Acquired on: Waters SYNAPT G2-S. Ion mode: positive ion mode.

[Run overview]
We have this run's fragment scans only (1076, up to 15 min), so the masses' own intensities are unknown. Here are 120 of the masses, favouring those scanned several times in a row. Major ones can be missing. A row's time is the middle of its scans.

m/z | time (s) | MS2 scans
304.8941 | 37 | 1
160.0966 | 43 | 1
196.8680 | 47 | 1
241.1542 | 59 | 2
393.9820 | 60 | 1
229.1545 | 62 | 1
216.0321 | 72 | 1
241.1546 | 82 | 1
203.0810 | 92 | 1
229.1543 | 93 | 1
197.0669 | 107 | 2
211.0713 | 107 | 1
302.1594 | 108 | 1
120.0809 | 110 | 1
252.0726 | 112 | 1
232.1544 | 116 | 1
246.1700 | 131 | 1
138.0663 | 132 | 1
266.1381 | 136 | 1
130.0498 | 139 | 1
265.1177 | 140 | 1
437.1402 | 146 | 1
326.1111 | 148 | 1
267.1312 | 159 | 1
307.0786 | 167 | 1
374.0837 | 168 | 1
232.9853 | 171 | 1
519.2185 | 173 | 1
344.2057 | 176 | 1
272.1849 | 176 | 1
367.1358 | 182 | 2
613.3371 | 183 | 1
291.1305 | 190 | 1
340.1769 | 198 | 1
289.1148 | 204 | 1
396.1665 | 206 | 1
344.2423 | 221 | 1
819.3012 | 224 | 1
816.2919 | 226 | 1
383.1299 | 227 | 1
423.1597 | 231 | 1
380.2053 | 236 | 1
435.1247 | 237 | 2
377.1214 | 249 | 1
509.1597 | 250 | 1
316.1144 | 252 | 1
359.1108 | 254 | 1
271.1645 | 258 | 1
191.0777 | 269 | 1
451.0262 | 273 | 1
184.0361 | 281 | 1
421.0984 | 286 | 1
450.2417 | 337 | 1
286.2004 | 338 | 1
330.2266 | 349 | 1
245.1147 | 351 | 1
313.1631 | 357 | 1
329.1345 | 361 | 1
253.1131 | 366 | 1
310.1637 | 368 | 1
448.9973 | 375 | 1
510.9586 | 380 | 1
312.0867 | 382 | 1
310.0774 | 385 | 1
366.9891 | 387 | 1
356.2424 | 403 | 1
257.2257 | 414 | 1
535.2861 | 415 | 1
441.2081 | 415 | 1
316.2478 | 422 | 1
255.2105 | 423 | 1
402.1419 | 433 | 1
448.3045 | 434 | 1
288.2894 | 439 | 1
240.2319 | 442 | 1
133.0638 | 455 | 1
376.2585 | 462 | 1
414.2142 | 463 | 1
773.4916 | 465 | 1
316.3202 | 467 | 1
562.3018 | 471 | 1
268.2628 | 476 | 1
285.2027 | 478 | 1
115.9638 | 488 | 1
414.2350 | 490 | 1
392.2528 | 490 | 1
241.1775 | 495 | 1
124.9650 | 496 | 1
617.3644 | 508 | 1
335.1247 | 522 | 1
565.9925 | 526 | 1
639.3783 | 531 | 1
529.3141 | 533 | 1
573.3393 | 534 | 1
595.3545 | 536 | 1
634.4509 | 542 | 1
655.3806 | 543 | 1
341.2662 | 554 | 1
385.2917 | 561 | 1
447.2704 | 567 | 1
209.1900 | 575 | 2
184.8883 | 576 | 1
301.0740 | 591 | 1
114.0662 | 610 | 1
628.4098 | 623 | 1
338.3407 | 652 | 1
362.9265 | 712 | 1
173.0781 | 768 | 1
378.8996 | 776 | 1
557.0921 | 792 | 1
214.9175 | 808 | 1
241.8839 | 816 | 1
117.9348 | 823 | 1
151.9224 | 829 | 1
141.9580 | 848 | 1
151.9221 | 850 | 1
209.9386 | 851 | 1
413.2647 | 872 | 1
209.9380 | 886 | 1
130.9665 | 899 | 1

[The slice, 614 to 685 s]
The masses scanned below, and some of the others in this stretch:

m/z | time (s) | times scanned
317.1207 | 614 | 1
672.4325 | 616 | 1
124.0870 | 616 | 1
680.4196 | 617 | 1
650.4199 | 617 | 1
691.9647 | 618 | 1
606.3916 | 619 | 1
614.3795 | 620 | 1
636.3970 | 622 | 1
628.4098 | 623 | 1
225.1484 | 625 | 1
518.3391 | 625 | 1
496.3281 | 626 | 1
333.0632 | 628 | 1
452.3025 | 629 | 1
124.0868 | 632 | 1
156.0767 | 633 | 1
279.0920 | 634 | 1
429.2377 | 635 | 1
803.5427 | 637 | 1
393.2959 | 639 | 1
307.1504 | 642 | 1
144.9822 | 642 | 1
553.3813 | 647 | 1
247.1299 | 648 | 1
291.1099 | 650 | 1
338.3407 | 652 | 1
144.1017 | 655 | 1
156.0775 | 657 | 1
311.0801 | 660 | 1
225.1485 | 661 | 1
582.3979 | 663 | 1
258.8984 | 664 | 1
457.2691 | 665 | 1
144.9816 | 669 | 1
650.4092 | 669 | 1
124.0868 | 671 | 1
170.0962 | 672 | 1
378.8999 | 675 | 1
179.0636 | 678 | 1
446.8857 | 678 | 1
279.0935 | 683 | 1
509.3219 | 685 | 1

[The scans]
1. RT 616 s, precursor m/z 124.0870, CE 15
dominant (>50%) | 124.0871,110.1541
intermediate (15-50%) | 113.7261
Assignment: Ion formula C6H10N3+; adduct and structure open. This scan alone may not settle the call. Some main peaks are unassigned, so the spectrum may be mixed.

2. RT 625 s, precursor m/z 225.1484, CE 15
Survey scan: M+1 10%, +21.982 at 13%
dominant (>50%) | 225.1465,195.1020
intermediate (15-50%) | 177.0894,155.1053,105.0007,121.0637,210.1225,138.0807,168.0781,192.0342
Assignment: Unassigned.

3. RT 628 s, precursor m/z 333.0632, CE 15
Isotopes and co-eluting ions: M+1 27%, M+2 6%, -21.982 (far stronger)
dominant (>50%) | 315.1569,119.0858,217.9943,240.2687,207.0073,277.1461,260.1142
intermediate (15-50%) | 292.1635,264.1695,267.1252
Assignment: Ion formula C12H14N4NaO4S+; adduct and structure open. Another ion of the same compound would help confirm this. Some main peaks are unassigned, so the spectrum may be mixed.

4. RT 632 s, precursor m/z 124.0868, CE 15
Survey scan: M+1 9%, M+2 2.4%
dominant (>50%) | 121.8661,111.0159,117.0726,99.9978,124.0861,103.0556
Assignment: Ion formula probably C6H10N3+. This scan alone may not settle the call. Some main peaks are unassigned, so the spectrum may be mixed.

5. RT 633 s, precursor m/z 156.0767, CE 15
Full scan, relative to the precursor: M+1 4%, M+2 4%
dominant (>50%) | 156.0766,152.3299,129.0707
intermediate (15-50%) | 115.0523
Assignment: Ion formula probably C6H10N3O2+. This scan alone may not settle the call. Some main peaks are unassigned, so the spectrum may be mixed.

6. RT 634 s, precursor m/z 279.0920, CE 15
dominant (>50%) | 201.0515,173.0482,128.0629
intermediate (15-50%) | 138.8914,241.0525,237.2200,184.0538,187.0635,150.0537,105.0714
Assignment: Ion formula C18H16OP+; adduct and structure open. This scan alone may not settle the call. Some main peaks are unassigned, so the spectrum may be mixed. The spectrum may be mixed.

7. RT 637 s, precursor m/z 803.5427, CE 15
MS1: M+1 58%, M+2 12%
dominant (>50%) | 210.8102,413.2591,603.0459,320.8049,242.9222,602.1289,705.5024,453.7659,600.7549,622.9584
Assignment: Ion formula probably C48H76NaO8+. Another ion of the same compound would help confirm this. Some main peaks are unassigned, so the spectrum may be mixed.

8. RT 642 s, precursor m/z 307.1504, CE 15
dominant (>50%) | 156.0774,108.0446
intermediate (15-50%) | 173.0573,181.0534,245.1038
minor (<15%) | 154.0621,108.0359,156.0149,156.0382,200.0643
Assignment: No confident match or formula. The spectrum may be mixed.

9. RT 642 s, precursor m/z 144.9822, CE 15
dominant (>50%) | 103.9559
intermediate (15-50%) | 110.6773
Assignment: Ion formula probably C5H2N2NaS+. This scan alone may not settle the call. Some main peaks are unassigned, so the spectrum may be mixed. The spectrum may be mixed.

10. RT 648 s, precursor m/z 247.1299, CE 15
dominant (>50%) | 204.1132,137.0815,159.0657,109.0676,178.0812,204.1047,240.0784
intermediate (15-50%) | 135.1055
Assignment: Ion formula probably C13H20NaO3+. Another ion of the same compound would help confirm this. Some main peaks are unassigned, so the spectrum may be mixed. The spectrum may be mixed.

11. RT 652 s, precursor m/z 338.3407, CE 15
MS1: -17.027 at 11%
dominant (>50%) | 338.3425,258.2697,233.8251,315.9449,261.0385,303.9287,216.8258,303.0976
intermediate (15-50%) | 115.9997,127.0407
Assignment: Ion formula probably C22H44NO+. This scan alone may not settle the call. Some main peaks are unassigned, so the spectrum may be mixed.

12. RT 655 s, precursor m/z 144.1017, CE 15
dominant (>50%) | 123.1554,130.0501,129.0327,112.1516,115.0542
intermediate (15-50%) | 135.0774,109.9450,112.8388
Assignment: Ion formula probably C7H14NO2+. Some main peaks are unassigned, so the spectrum may be mixed. The spectrum may be mixed.

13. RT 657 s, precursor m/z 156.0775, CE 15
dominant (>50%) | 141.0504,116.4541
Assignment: Ion formula C6H10N3O2+; adduct and structure open. Possibly formed in the source. Some main peaks are unassigned, so the spectrum may be mixed. The spectrum may be mixed.

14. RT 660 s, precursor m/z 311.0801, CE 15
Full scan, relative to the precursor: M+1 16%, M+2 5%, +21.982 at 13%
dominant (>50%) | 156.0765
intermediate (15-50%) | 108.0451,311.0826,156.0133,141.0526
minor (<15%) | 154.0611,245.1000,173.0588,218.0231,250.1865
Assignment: Likely Sulfadimethoxine, COc1cc(NS(=O)(=O)c2ccc(N)cc2)nc(OC)n1 (C12H14N4O4S, [M+H]+). This scan alone may not settle the call. (p = 0.72).
Candidates for C12H14N4O4S [M+H]+, with the chance of each:
  Sulfadimethoxine, COc1cc(NS(=O)(=O)c2ccc(N)cc2)nc(OC)n1 (0.72)
  sulphamoprine, COc1cc(OC)nc(NS(=O)(=O)c2ccc(N)cc2)n1 (0.12)
  Sulfadoxine, COc1ncnc(NS(=O)(=O)c2ccc(N)cc2)c1OC (0.04)
  other (0.12)

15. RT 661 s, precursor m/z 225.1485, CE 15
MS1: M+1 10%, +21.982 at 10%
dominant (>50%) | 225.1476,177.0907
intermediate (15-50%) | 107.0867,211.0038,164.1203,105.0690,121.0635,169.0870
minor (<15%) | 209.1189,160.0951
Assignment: Ion formula probably C13H21O3+. (p = 0.85).
Candidates for C13H20O3 [M+H]+, with the chance of each:
  Methyl jasmonate, CCC=CCC1C(=O)CCC1CC(=O)OC (0.18)
  Epoxyeremopetasinorol, CC(=O)C12CC3CCC(O)C(C)C3(C)C1O2 (0.03)
  other (0.79)

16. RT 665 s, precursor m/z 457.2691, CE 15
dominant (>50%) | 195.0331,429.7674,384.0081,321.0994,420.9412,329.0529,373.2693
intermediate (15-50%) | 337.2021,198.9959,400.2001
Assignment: Ion formula probably C26H42KO4+. Another ion of the same compound would help confirm this. Some main peaks are unassigned, so the spectrum may be mixed. The spectrum may be mixed.

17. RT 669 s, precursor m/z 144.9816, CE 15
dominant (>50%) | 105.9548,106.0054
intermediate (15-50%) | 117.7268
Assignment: Ion formula probably C5H2N2NaS+. This scan alone may not settle the call. Some main peaks are unassigned, so the spectrum may be mixed. The spectrum may be mixed.

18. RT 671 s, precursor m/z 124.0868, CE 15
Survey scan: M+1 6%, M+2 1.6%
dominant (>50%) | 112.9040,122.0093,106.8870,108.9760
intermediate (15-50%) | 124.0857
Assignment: Ion formula C6H10N3+; adduct and structure open. This scan alone may not settle the call. Some main peaks are unassigned, so the spectrum may be mixed.

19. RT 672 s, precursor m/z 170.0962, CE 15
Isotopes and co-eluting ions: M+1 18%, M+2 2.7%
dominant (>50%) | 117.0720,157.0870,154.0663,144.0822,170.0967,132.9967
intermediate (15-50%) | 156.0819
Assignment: Ion formula C12H12N+; adduct and structure open. This scan alone may not settle the call.

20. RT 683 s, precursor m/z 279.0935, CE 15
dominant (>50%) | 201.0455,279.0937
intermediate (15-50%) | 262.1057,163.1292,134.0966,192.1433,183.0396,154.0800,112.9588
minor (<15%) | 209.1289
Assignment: Tentatively Triphenylphosphine oxide, O=P(c1ccccc1)(c1ccccc1)c1ccccc1 (C18H15OP, [M+H]+). Some main peaks are unassigned, so the spectrum may be mixed. The spectrum may be mixed.

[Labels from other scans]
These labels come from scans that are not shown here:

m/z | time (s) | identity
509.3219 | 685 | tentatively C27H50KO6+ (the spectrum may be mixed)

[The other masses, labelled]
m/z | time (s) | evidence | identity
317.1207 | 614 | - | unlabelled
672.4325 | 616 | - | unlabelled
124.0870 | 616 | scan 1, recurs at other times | probably C6H10N3+ (the spectrum may be mixed) (perhaps background, or a peak's tail)
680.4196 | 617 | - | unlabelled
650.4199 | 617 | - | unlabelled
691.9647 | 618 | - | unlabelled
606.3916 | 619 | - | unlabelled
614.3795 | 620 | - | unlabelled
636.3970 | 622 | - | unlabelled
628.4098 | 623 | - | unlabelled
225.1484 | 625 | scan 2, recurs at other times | unlabelled (perhaps background, or a peak's tail)
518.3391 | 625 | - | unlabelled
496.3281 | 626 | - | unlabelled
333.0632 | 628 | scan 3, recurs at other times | probably C12H14N4NaO4S+ (the spectrum may be mixed) (perhaps background, or a peak's tail)
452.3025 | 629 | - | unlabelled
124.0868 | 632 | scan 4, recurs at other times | tentatively C6H10N3+ (the spectrum may be mixed) (perhaps background, or a peak's tail)
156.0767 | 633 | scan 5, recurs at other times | tentatively C6H10N3O2+ (the spectrum may be mixed) (perhaps background, or a peak's tail)
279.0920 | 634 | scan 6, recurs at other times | probably C18H16OP+ (the spectrum may be mixed) (perhaps background, or a peak's tail)
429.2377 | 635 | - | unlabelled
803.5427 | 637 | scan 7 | tentatively C48H76NaO8+ (the spectrum may be mixed)
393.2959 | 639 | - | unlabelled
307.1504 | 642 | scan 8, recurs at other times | unlabelled (perhaps background, or a peak's tail)
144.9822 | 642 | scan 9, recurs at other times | tentatively C5H2N2NaS+ (the spectrum may be mixed) (perhaps background, or a peak's tail)
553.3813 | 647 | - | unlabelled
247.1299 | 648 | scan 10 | tentatively C13H20NaO3+ (the spectrum may be mixed)
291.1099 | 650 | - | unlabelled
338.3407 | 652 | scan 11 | tentatively C22H44NO+ (the spectrum may be mixed)
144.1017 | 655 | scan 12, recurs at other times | tentatively C7H14NO2+ (the spectrum may be mixed) (perhaps background, or a peak's tail)
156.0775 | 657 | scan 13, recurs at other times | probably C6H10N3O2+ (the spectrum may be mixed) (perhaps background, or a peak's tail)
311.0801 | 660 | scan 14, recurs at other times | likely Sulfadimethoxine, C12H14N4O4S [M+H]+, often an added standard (perhaps background, or a peak's tail)
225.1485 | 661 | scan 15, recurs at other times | tentatively C13H21O3+ (perhaps background, or a peak's tail)
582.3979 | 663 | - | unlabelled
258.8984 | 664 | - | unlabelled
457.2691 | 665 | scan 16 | tentatively C26H42KO4+ (the spectrum may be mixed)
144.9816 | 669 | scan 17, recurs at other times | tentatively C5H2N2NaS+ (the spectrum may be mixed) (perhaps background, or a peak's tail)
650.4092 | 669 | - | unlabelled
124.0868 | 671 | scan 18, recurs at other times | probably C6H10N3+ (the spectrum may be mixed) (perhaps background, or a peak's tail)
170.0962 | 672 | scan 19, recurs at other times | probably C12H12N+ (perhaps background, or a peak's tail)
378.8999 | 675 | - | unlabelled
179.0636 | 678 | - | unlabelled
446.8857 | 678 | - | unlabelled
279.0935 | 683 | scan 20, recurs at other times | tentatively Triphenylphosphine oxide, C18H15OP [M+H]+ (the spectrum may be mixed), usually a lab contaminant (perhaps background, or a peak's tail)